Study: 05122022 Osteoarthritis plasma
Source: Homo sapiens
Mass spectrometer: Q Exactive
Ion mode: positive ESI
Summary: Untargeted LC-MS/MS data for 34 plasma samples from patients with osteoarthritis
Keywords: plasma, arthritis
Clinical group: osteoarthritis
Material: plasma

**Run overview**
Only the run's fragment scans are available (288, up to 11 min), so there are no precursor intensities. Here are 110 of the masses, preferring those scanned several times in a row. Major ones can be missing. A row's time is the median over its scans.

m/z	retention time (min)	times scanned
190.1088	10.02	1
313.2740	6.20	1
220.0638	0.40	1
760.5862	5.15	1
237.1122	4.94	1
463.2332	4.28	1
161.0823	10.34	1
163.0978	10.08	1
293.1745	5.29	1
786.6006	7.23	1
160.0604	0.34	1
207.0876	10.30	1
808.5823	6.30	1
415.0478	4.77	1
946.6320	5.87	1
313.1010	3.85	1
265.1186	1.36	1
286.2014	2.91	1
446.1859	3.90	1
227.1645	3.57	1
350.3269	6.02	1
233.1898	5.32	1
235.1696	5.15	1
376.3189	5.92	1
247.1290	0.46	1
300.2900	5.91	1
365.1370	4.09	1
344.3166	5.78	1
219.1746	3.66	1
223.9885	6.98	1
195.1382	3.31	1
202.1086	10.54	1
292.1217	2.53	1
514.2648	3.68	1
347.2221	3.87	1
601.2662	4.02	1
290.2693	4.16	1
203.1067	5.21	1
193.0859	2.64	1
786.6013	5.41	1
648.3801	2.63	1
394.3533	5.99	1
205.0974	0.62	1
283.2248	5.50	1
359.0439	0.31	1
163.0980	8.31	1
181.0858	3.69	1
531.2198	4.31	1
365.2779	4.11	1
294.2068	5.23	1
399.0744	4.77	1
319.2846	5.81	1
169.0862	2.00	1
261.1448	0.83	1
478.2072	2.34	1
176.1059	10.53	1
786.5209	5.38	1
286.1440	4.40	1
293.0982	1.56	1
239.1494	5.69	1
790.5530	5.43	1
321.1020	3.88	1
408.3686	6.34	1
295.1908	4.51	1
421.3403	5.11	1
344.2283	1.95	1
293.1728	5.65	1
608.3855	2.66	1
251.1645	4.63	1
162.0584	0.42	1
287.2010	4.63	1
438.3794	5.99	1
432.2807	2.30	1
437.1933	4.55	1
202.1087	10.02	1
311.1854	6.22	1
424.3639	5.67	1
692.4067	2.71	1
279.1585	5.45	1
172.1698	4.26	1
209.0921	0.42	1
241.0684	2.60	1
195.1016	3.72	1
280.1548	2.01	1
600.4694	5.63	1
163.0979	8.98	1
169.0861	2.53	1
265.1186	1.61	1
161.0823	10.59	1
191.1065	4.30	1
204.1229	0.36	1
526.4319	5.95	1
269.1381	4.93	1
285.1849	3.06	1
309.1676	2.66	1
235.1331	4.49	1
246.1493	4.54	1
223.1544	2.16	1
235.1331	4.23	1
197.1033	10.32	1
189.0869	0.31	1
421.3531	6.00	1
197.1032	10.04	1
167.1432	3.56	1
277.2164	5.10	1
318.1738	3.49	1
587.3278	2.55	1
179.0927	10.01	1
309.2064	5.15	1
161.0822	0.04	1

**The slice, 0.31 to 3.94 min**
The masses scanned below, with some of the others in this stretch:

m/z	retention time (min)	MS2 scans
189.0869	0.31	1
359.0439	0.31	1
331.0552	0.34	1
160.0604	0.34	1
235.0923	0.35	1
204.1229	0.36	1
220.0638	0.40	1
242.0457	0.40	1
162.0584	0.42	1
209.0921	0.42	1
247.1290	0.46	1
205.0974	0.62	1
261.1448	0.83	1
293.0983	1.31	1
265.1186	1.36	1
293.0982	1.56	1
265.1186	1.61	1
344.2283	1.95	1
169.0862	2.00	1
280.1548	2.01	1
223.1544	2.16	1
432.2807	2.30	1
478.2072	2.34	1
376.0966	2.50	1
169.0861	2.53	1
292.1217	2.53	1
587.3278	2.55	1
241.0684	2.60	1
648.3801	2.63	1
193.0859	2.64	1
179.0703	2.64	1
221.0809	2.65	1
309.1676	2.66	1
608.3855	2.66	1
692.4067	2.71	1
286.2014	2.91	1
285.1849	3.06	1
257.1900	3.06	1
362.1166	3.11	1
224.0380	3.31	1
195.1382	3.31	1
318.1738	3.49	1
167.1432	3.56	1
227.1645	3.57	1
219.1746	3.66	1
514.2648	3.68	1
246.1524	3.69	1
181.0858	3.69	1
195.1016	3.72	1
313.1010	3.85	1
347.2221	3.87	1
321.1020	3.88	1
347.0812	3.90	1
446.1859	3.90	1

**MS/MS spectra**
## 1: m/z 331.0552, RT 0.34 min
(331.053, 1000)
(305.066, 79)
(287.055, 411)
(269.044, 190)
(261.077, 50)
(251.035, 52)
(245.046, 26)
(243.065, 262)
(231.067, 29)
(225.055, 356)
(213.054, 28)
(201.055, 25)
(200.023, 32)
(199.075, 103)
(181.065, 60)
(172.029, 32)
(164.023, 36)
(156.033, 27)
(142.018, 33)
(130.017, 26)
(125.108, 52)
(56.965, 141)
Fragments with one fitting formula: 125.108 C7H13N2+.

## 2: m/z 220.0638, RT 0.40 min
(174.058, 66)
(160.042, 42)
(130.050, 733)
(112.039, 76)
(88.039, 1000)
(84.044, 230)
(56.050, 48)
Likely formula C8H13NO4S ([M+H]+, ion C8H14NO4S+). (p = 0.97). Likely class: Carboxylic acids and derivatives.
Structure candidates for C8H13NO4S [M+H]+, most likely first: 13% N-acetylalliin, C=CCS(=O)CC(NC(C)=O)C(=O)O; 87% other
Peaks: m/z 174.058 C7H12NO2S+; m/z 160.042 C6H10NO2S+; m/z 130.050 C5H8NO3+; m/z 112.039 C5H6NO2+; m/z 88.039 C3H6NO2+; m/z 84.044 C4H6NO+; m/z 56.050 C3H6N+

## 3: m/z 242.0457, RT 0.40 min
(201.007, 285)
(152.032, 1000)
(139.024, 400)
Comes out with scan 2, and the two masses fit one molecule, C8H13NO4S, as [M+H]+ there and [M+Na]+ here. The ion is then C8H13NNaO4S+.
Structure candidates for C8H13NO4S [M+Na]+, most likely first: 12% N-acetylalliin, C=CCS(=O)CC(NC(C)=O)C(=O)O; 88% other
Peaks: m/z 152.032 C5H7NNaO3+

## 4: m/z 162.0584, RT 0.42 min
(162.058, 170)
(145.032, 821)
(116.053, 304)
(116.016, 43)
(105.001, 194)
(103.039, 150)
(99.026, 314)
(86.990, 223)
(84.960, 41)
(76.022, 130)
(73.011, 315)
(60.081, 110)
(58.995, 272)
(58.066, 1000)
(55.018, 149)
Ion formula C6H12NO2S+; adduct and structure open. (p = 1.00). Likely class: Carboxylic acids and derivatives.
Peaks: m/z 162.058 C6H12NO2S+ precursor; m/z 145.032 C6H9O2S+; m/z 116.053 C5H10NS+; m/z 116.016 C4H6NOS+; m/z 105.001 C3H5O2S+; m/z 99.026 C5H7S+; m/z 86.990 C3H3OS+; m/z 76.022 C2H6NS+; m/z 73.011 C3H5S+; m/z 60.081 C3H10N+; m/z 58.995 C2H3S+; m/z 58.066 C3H8N+; m/z 55.018 C3H3O+

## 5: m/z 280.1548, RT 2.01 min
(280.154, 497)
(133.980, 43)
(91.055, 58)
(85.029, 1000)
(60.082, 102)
Ion formula C15H22NO4+; adduct and structure open. (p = 1.00).
Peaks: m/z 280.154 C15H22NO4+ precursor; m/z 91.055 C7H7+; m/z 85.029 C4H5O2+; m/z 60.082 C3H10N+

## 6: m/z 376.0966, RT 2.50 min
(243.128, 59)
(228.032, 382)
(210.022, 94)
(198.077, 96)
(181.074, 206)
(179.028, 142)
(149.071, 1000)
Level 2: C17H17N3O5S | [M+H]+ | COc1ccc2[nH]c(S(=O)Cc3ncc(C(=O)O)c(OC)c3C)nc2c1.
Peaks: m/z 228.032 C9H10NO4S+ (*S(=O)Cc1ncc(C(=O)O)c(OC)c1C); m/z 210.022 C9H8NO3S+; m/z 198.077 C9H12NO4+; m/z 181.074 C9H11NO3+•; m/z 179.028 C8H7N2OS+; m/z 149.071 C8H9N2O+ (*c1nc2cc(OC)ccc2[nH]1)

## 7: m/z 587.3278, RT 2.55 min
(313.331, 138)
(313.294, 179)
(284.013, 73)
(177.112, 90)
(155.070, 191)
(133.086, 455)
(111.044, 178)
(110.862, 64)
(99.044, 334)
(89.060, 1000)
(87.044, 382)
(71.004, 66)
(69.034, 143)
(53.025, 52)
Ion formula C26H51O14+; adduct and structure open. (p = 0.97).
Peaks: m/z 177.112 C8H17O4+; m/z 155.070 C8H11O3+; m/z 133.086 C6H13O3+; m/z 111.044 C6H7O2+; m/z 99.044 C5H7O2+; m/z 89.060 C4H9O2+; m/z 87.044 C4H7O2+; m/z 69.034 C4H5O+

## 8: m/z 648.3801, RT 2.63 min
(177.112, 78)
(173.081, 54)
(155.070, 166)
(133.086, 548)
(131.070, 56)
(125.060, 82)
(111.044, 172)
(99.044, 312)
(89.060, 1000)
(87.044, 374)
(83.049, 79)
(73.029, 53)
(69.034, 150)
Likely formula C28H54O15 ([M+NH4]+, ion C28H58NO15+). (p = 0.95).
Structure candidates for C28H54O15 [M+NH4]+, most likely first: 14% OCCOCCOCCOCCOCCOCCOC1COC2C(OCCOCCOCCOCCOCCO)COC12 (in silico); 86% other
Peaks: m/z 177.112 C8H17O4+; m/z 173.081 C8H13O4+; m/z 155.070 C8H11O3+; m/z 133.086 C6H13O3+; m/z 131.070 C6H11O3+; m/z 125.060 C7H9O2+; m/z 111.044 C6H7O2+; m/z 99.044 C5H7O2+; m/z 89.060 C4H9O2+; m/z 87.044 C4H7O2+; m/z 83.049 C5H7O+; m/z 73.029 C3H5O2+; m/z 69.034 C4H5O+

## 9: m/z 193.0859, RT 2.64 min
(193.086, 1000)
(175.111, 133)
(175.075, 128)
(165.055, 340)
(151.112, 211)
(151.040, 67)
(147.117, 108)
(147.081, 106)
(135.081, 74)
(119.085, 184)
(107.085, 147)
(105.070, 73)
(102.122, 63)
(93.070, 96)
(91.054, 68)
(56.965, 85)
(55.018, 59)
Ion formula C11H13O3+; adduct and structure open. (p = 1.00).
Peaks: m/z 193.086 C11H13O3+ precursor; m/z 175.075 C11H11O2+; m/z 165.055 C9H9O3+; m/z 151.040 C8H7O3+; m/z 147.081 C10H11O+; m/z 135.081 C9H11O+; m/z 119.085 C9H11+; m/z 107.085 C8H11+; m/z 105.070 C8H9+; m/z 93.070 C7H9+; m/z 91.054 C7H7+; m/z 55.018 C3H3O+

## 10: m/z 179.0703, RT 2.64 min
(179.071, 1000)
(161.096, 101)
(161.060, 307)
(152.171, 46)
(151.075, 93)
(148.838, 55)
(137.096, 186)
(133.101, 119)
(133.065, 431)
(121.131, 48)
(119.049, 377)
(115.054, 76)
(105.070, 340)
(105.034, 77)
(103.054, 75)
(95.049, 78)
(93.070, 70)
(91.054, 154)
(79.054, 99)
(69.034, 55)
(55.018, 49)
Ion formula C10H11O3+; adduct and structure open. (p = 1.00).
Peaks: m/z 179.071 C10H11O3+ precursor; m/z 161.060 C10H9O2+; m/z 151.075 C9H11O2+; m/z 133.065 C9H9O+; m/z 119.049 C8H7O+; m/z 115.054 C9H7+; m/z 105.070 C8H9+; m/z 105.034 C7H5O+; m/z 103.054 C8H7+; m/z 95.049 C6H7O+; m/z 93.070 C7H9+; m/z 91.054 C7H7+; m/z 79.054 C6H7+; m/z 69.034 C4H5O+; m/z 55.018 C3H3O+

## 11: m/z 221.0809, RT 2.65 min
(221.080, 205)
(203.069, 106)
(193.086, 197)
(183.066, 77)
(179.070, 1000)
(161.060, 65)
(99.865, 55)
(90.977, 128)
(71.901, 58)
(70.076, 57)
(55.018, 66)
Ion formula C12H13O4+; adduct and structure open. (p = 1.00).
Structure candidates for C12H14O5 [M+H-H2O]+, most likely first: 27% 3-carboxy-4-methyl-5-propylene-2-furanpropanoic acid, CC=Cc1oc(CCC(=O)O)c(C(=O)O)c1C; 5% 3,4-dimethyl-5-carboxyethyl-2-furanacrylic acid, Cc1c(C=CC(=O)O)oc(CCC(=O)O)c1C; 68% other
Peaks: m/z 221.080 C12H13O4+ precursor; m/z 203.069 C12H11O3+; m/z 193.086 C11H13O3+; m/z 179.070 C10H11O3+; m/z 161.060 C10H9O2+; m/z 55.018 C3H3O+

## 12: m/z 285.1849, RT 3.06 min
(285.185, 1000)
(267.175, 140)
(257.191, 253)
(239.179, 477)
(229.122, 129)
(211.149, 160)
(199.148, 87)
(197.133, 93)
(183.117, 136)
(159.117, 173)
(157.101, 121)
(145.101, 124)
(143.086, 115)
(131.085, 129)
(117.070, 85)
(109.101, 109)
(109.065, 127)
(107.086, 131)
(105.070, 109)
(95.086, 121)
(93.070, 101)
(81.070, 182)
Ion formula C19H25O2+; adduct and structure open. (p = 1.00).
Peaks: m/z 285.185 C19H25O2+ precursor; m/z 267.175 C19H23O+; m/z 257.191 C18H25O+; m/z 239.179 C18H23+; m/z 229.122 C15H17O2+; m/z 211.149 C16H19+; m/z 199.148 C15H19+; m/z 197.133 C15H17+; m/z 183.117 C14H15+; m/z 159.117 C12H15+; m/z 157.101 C12H13+; m/z 145.101 C11H13+; m/z 143.086 C11H11+; m/z 131.085 C10H11+; m/z 117.070 C9H9+; m/z 109.101 C8H13+; m/z 109.065 C7H9O+; m/z 107.086 C8H11+; m/z 105.070 C8H9+; m/z 95.086 C7H11+; m/z 93.070 C7H9+; m/z 81.070 C6H9+

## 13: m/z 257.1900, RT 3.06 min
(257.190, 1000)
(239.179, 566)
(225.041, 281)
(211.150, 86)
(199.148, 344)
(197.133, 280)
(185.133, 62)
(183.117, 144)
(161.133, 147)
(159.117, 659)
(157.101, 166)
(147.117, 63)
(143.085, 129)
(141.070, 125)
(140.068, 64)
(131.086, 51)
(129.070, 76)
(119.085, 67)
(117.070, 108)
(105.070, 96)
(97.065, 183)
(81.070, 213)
Ion formula C18H25O+; adduct and structure open. (p = 1.00).
Peaks: m/z 257.190 C18H25O+ precursor; m/z 239.179 C18H23+; m/z 199.148 C15H19+; m/z 197.133 C15H17+; m/z 185.133 C14H17+; m/z 183.117 C14H15+; m/z 161.133 C12H17+; m/z 159.117 C12H15+; m/z 157.101 C12H13+; m/z 147.117 C11H15+; m/z 143.085 C11H11+; m/z 141.070 C11H9+; m/z 131.086 C10H11+; m/z 129.070 C10H9+; m/z 119.085 C9H11+; m/z 117.070 C9H9+; m/z 105.070 C8H9+; m/z 97.065 C6H9O+; m/z 81.070 C6H9+

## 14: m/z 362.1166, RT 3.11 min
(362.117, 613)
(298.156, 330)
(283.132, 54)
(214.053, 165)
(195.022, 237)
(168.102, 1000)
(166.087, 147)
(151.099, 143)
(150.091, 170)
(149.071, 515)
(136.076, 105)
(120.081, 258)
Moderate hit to Omeprazole sulfone, COc1ccc2[nH]c(S(=O)(=O)Cc3ncc(C)c(OC)c3C)nc2c1; C17H19N3O4S as [M+H]+. The formula is firmer than the structure.
Peaks: m/z 362.117 C17H20N3O4S+ precursor; m/z 298.156 C17H20N3O2+; m/z 214.053 C9H12NO3S+; m/z 168.102 C9H14NO2+; m/z 166.087 C9H12NO2+; m/z 151.099 C9H13NO+•; m/z 150.091 C9H12NO+; m/z 149.071 C8H9N2O+; m/z 136.076 C8H10NO+; m/z 120.081 C8H10N+

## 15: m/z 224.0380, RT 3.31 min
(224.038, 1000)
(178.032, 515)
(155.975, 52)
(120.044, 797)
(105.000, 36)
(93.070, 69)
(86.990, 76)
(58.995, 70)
Dihydroaeruginoic acid, C10H9NO3S, [M+H]+, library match (level 2). SMILES O=C(O)C1CSC(c2ccccc2O)=N1.
Peaks: m/z 224.038 C10H10NO3S+ precursor; m/z 178.032 C9H8NOS+; m/z 120.044 C7H6NO+; m/z 105.000 C3H5O2S+; m/z 86.990 C3H3OS+; m/z 58.995 C2H3S+

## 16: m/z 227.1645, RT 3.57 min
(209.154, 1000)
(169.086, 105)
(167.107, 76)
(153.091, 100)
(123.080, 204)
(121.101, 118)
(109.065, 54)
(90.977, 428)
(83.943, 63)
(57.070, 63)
Likely formula C13H22O3 ([M+H]+, ion C13H23O3+). (p = 0.90).
Peaks: m/z 209.154 C13H21O2+; m/z 169.086 C9H13O3+; m/z 167.107 C10H15O2+; m/z 153.091 C9H13O2+; m/z 123.080 C8H11O+; m/z 121.101 C9H13+; m/z 109.065 C7H9O+; m/z 57.070 C4H9+

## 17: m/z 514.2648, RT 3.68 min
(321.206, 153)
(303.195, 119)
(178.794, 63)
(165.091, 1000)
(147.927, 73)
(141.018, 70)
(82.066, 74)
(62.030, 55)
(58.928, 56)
Likely formula C25H36O10 ([M+NH4]+, ion C25H40NO10+). (p = 0.97). Likely class: Organooxygen compounds.
Structure candidates for C25H36O10 [M+NH4]+, most likely first: 16% alpha-CMBHC glucuronide, Cc1c(C)c2c(c(C)c1OC1OC(C(=O)O)C(O)C(O)C1O)CCC(C)(CCCC(C)C(=O)O)O2; 84% other
Peaks: m/z 321.206 C19H29O4+; m/z 303.195 C19H27O3+; m/z 165.091 C10H13O2+; m/z 141.018 C6H5O4+

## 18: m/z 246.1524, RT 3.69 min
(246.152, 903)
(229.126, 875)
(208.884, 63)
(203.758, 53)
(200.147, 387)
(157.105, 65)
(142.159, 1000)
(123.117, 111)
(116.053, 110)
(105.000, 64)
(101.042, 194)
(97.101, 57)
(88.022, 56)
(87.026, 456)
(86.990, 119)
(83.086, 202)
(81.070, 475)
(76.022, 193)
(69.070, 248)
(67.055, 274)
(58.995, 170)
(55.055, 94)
[M+H]+ of C12H23NO2S, probably 2-octyl-1,3-thiazolidine-4-carboxylic acid, CCCCCCCCC1NC(C(=O)O)CS1. (p = 0.70). Likely class: Carboxylic acids and derivatives.
Structure candidates for C12H23NO2S [M+H]+, most likely first: 70% 2-octyl-1,3-thiazolidine-4-carboxylic acid, CCCCCCCCC1NC(C(=O)O)CS1; 30% other
Peaks: m/z 246.152 C12H24NO2S+ precursor; m/z 229.126 C12H21O2S+; m/z 200.147 C11H22NS+; m/z 157.105 C9H17S+; m/z 142.159 C9H20N+; m/z 123.117 C9H15+; m/z 116.053 C5H10NS+; m/z 105.000 C3H5O2S+; m/z 101.042 C5H9S+; m/z 97.101 C7H13+; m/z 88.022 C3H6NS+; m/z 87.026 C4H7S+; m/z 86.990 C3H3OS+; m/z 83.086 C6H11+; m/z 81.070 C6H9+; m/z 76.022 C2H6NS+; m/z 69.070 C5H9+; m/z 67.055 C5H7+; m/z 58.995 C2H3S+; m/z 55.055 C4H7+

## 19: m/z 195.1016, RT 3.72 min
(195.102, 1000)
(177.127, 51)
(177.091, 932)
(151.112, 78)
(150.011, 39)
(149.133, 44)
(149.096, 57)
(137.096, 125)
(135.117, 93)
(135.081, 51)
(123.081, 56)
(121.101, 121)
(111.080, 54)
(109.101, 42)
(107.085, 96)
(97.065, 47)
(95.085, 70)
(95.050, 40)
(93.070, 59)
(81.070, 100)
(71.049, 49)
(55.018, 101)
Likely formula C11H14O3 ([M+H]+, ion C11H15O3+). (p = 0.86).
Structure candidates for C11H14O3 [M+H]+, most likely first: 26% Dehydrololiolide, (R)-, CC1(C)CC(=O)CC2(C)OC(=O)C=C12; 74% other
Peaks: m/z 195.102 C11H15O3+ precursor; m/z 177.091 C11H13O2+; m/z 151.112 C10H15O+; m/z 149.096 C10H13O+; m/z 137.096 C9H13O+; m/z 135.081 C9H11O+; m/z 123.081 C8H11O+; m/z 121.101 C9H13+; m/z 111.080 C7H11O+; m/z 109.101 C8H13+; m/z 107.085 C8H11+; m/z 97.065 C6H9O+; m/z 95.085 C7H11+; m/z 95.050 C6H7O+; m/z 93.070 C7H9+; m/z 81.070 C6H9+; m/z 71.049 C4H7O+; m/z 55.018 C3H3O+

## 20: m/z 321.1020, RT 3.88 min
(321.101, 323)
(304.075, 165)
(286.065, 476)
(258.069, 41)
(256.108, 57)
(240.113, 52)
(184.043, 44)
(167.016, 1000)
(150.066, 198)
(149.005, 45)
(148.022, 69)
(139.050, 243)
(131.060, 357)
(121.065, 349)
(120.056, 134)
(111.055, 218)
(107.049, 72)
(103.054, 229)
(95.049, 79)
Ion formula C14H17N4O3S+; adduct and structure open. (p = 1.00).
Peaks: m/z 321.101 C14H17N4O3S+ precursor; m/z 304.075 C14H14N3O3S+; m/z 286.065 C14H12N3O2S+; m/z 258.069 C13H12N3OS+; m/z 256.108 C14H14N3O2+; m/z 240.113 C14H14N3O+; m/z 184.043 C8H10NO2S+; m/z 167.016 C8H7O2S+; m/z 150.066 C7H8N3O+; m/z 149.005 C8H5OS+; m/z 148.022 C8H6NS+; m/z 139.050 C6H7N2O2+; m/z 131.060 C8H7N2+; m/z 121.065 C8H9O+; m/z 120.056 C6H6N3+; m/z 111.055 C5H7N2O+; m/z 107.049 C7H7O+; m/z 103.054 C8H7+; m/z 95.049 C6H7O+

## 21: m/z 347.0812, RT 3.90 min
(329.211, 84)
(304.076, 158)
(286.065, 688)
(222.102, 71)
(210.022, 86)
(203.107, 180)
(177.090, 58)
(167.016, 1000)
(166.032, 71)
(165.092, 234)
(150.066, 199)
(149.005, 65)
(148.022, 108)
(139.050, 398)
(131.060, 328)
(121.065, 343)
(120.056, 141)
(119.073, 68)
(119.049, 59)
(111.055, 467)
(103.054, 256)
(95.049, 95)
Likely formula C15H14N4O4S ([M+H]+, ion C15H15N4O4S+). (p = 0.77).
Peaks: m/z 304.076 C14H14N3O3S+; m/z 286.065 C14H12N3O2S+; m/z 222.102 C14H12N3+; m/z 210.022 C9H8NO3S+; m/z 203.107 C13H15O2+; m/z 177.090 C11H13O2+; m/z 167.016 C8H7O2S+; m/z 166.032 C8H8NOS+; m/z 150.066 C7H8N3O+; m/z 149.005 C8H5OS+; m/z 148.022 C8H6NS+; m/z 139.050 C6H7N2O2+; m/z 131.060 C8H7N2+; m/z 121.065 C8H9O+; m/z 120.056 C6H6N3+; m/z 119.049 C8H7O+; m/z 111.055 C5H7N2O+; m/z 103.054 C8H7+; m/z 95.049 C6H7O+

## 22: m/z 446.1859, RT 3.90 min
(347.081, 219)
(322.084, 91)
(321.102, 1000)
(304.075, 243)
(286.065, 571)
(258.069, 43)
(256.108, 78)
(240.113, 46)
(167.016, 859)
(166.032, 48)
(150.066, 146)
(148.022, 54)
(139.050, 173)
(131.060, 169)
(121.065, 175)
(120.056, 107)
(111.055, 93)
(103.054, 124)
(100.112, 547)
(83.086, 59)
Likely formula C21H27N5O4S ([M+H]+, ion C21H28N5O4S+). (p = 0.97). Likely class: Benzene and substituted derivatives.
Peaks: m/z 347.081 C15H15N4O4S+; m/z 321.102 C14H17N4O3S+; m/z 304.075 C14H14N3O3S+; m/z 286.065 C14H12N3O2S+; m/z 258.069 C13H12N3OS+; m/z 167.016 C8H7O2S+; m/z 166.032 C8H8NOS+; m/z 150.066 C7H8N3O+; m/z 148.022 C8H6NS+; m/z 139.050 C6H7N2O2+; m/z 131.060 C8H7N2+; m/z 121.065 C8H9O+; m/z 120.056 C6H6N3+; m/z 111.055 C5H7N2O+; m/z 103.054 C8H7+; m/z 100.112 C6H14N+; m/z 83.086 C6H11+

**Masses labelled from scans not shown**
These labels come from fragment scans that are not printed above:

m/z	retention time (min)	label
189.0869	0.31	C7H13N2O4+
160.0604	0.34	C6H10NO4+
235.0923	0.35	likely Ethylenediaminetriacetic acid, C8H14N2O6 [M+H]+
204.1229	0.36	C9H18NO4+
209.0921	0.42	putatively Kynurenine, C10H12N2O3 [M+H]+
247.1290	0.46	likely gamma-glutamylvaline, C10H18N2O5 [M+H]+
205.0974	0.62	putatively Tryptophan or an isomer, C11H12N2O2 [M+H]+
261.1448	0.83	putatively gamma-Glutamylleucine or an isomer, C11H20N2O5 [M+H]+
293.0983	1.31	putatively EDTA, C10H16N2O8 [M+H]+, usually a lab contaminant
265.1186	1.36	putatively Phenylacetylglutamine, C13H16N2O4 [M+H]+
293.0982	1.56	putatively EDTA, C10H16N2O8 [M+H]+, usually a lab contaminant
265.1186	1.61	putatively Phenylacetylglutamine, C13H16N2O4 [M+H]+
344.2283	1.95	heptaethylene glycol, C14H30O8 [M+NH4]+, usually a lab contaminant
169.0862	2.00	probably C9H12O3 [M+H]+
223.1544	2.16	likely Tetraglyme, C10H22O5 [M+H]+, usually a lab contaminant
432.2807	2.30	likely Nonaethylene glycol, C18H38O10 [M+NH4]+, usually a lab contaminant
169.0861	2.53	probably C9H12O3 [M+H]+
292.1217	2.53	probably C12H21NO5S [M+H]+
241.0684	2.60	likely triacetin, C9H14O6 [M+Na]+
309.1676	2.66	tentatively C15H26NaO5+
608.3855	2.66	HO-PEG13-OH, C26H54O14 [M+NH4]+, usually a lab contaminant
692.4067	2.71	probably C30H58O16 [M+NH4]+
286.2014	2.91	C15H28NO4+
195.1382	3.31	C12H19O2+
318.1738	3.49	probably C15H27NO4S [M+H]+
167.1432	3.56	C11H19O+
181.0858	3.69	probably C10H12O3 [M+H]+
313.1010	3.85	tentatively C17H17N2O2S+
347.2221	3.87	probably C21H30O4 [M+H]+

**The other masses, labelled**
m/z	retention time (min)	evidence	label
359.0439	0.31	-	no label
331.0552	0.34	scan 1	no label
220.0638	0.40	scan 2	probably C8H13NO4S [M+H]+
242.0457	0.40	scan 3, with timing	probably [M+Na]+ of the molecule that gives 220.0638 (C8H13NO4S)
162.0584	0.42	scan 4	C6H12NO2S+
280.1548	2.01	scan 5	C15H22NO4+
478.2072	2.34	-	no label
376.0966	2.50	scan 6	putatively COc1ccc2[nH]c(S(=O)Cc3ncc(C(=O)O)c(OC)c3C)nc2c1, C17H17N3O5S [M+H]+
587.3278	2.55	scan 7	C26H51O14+
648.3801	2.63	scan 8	probably C28H54O15 [M+NH4]+
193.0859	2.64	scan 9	C11H13O3+
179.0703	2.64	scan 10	C10H11O3+
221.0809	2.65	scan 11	C12H13O4+
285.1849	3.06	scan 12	C19H25O2+
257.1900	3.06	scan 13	C18H25O+
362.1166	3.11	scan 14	tentatively Omeprazole sulfone or an isomer, C17H19N3O4S [M+H]+
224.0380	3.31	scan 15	putatively Dihydroaeruginoic acid, C10H9NO3S [M+H]+
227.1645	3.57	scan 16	probably C13H22O3 [M+H]+
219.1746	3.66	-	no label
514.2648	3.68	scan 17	probably C25H36O10 [M+NH4]+
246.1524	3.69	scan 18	likely 2-octyl-1,3-thiazolidine-4-carboxylic acid, C12H23NO2S [M+H]+
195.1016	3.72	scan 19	probably C11H14O3 [M+H]+
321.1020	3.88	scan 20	C14H17N4O3S+
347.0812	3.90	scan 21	probably C15H14N4O4S [M+H]+
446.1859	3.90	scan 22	probably C21H27N5O4S [M+H]+

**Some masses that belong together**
- At 0.40 min, 2 masses probably come from one molecule, C8H13NO4S: 220.0638 [M+H]+ and 242.0457 [M+Na]+.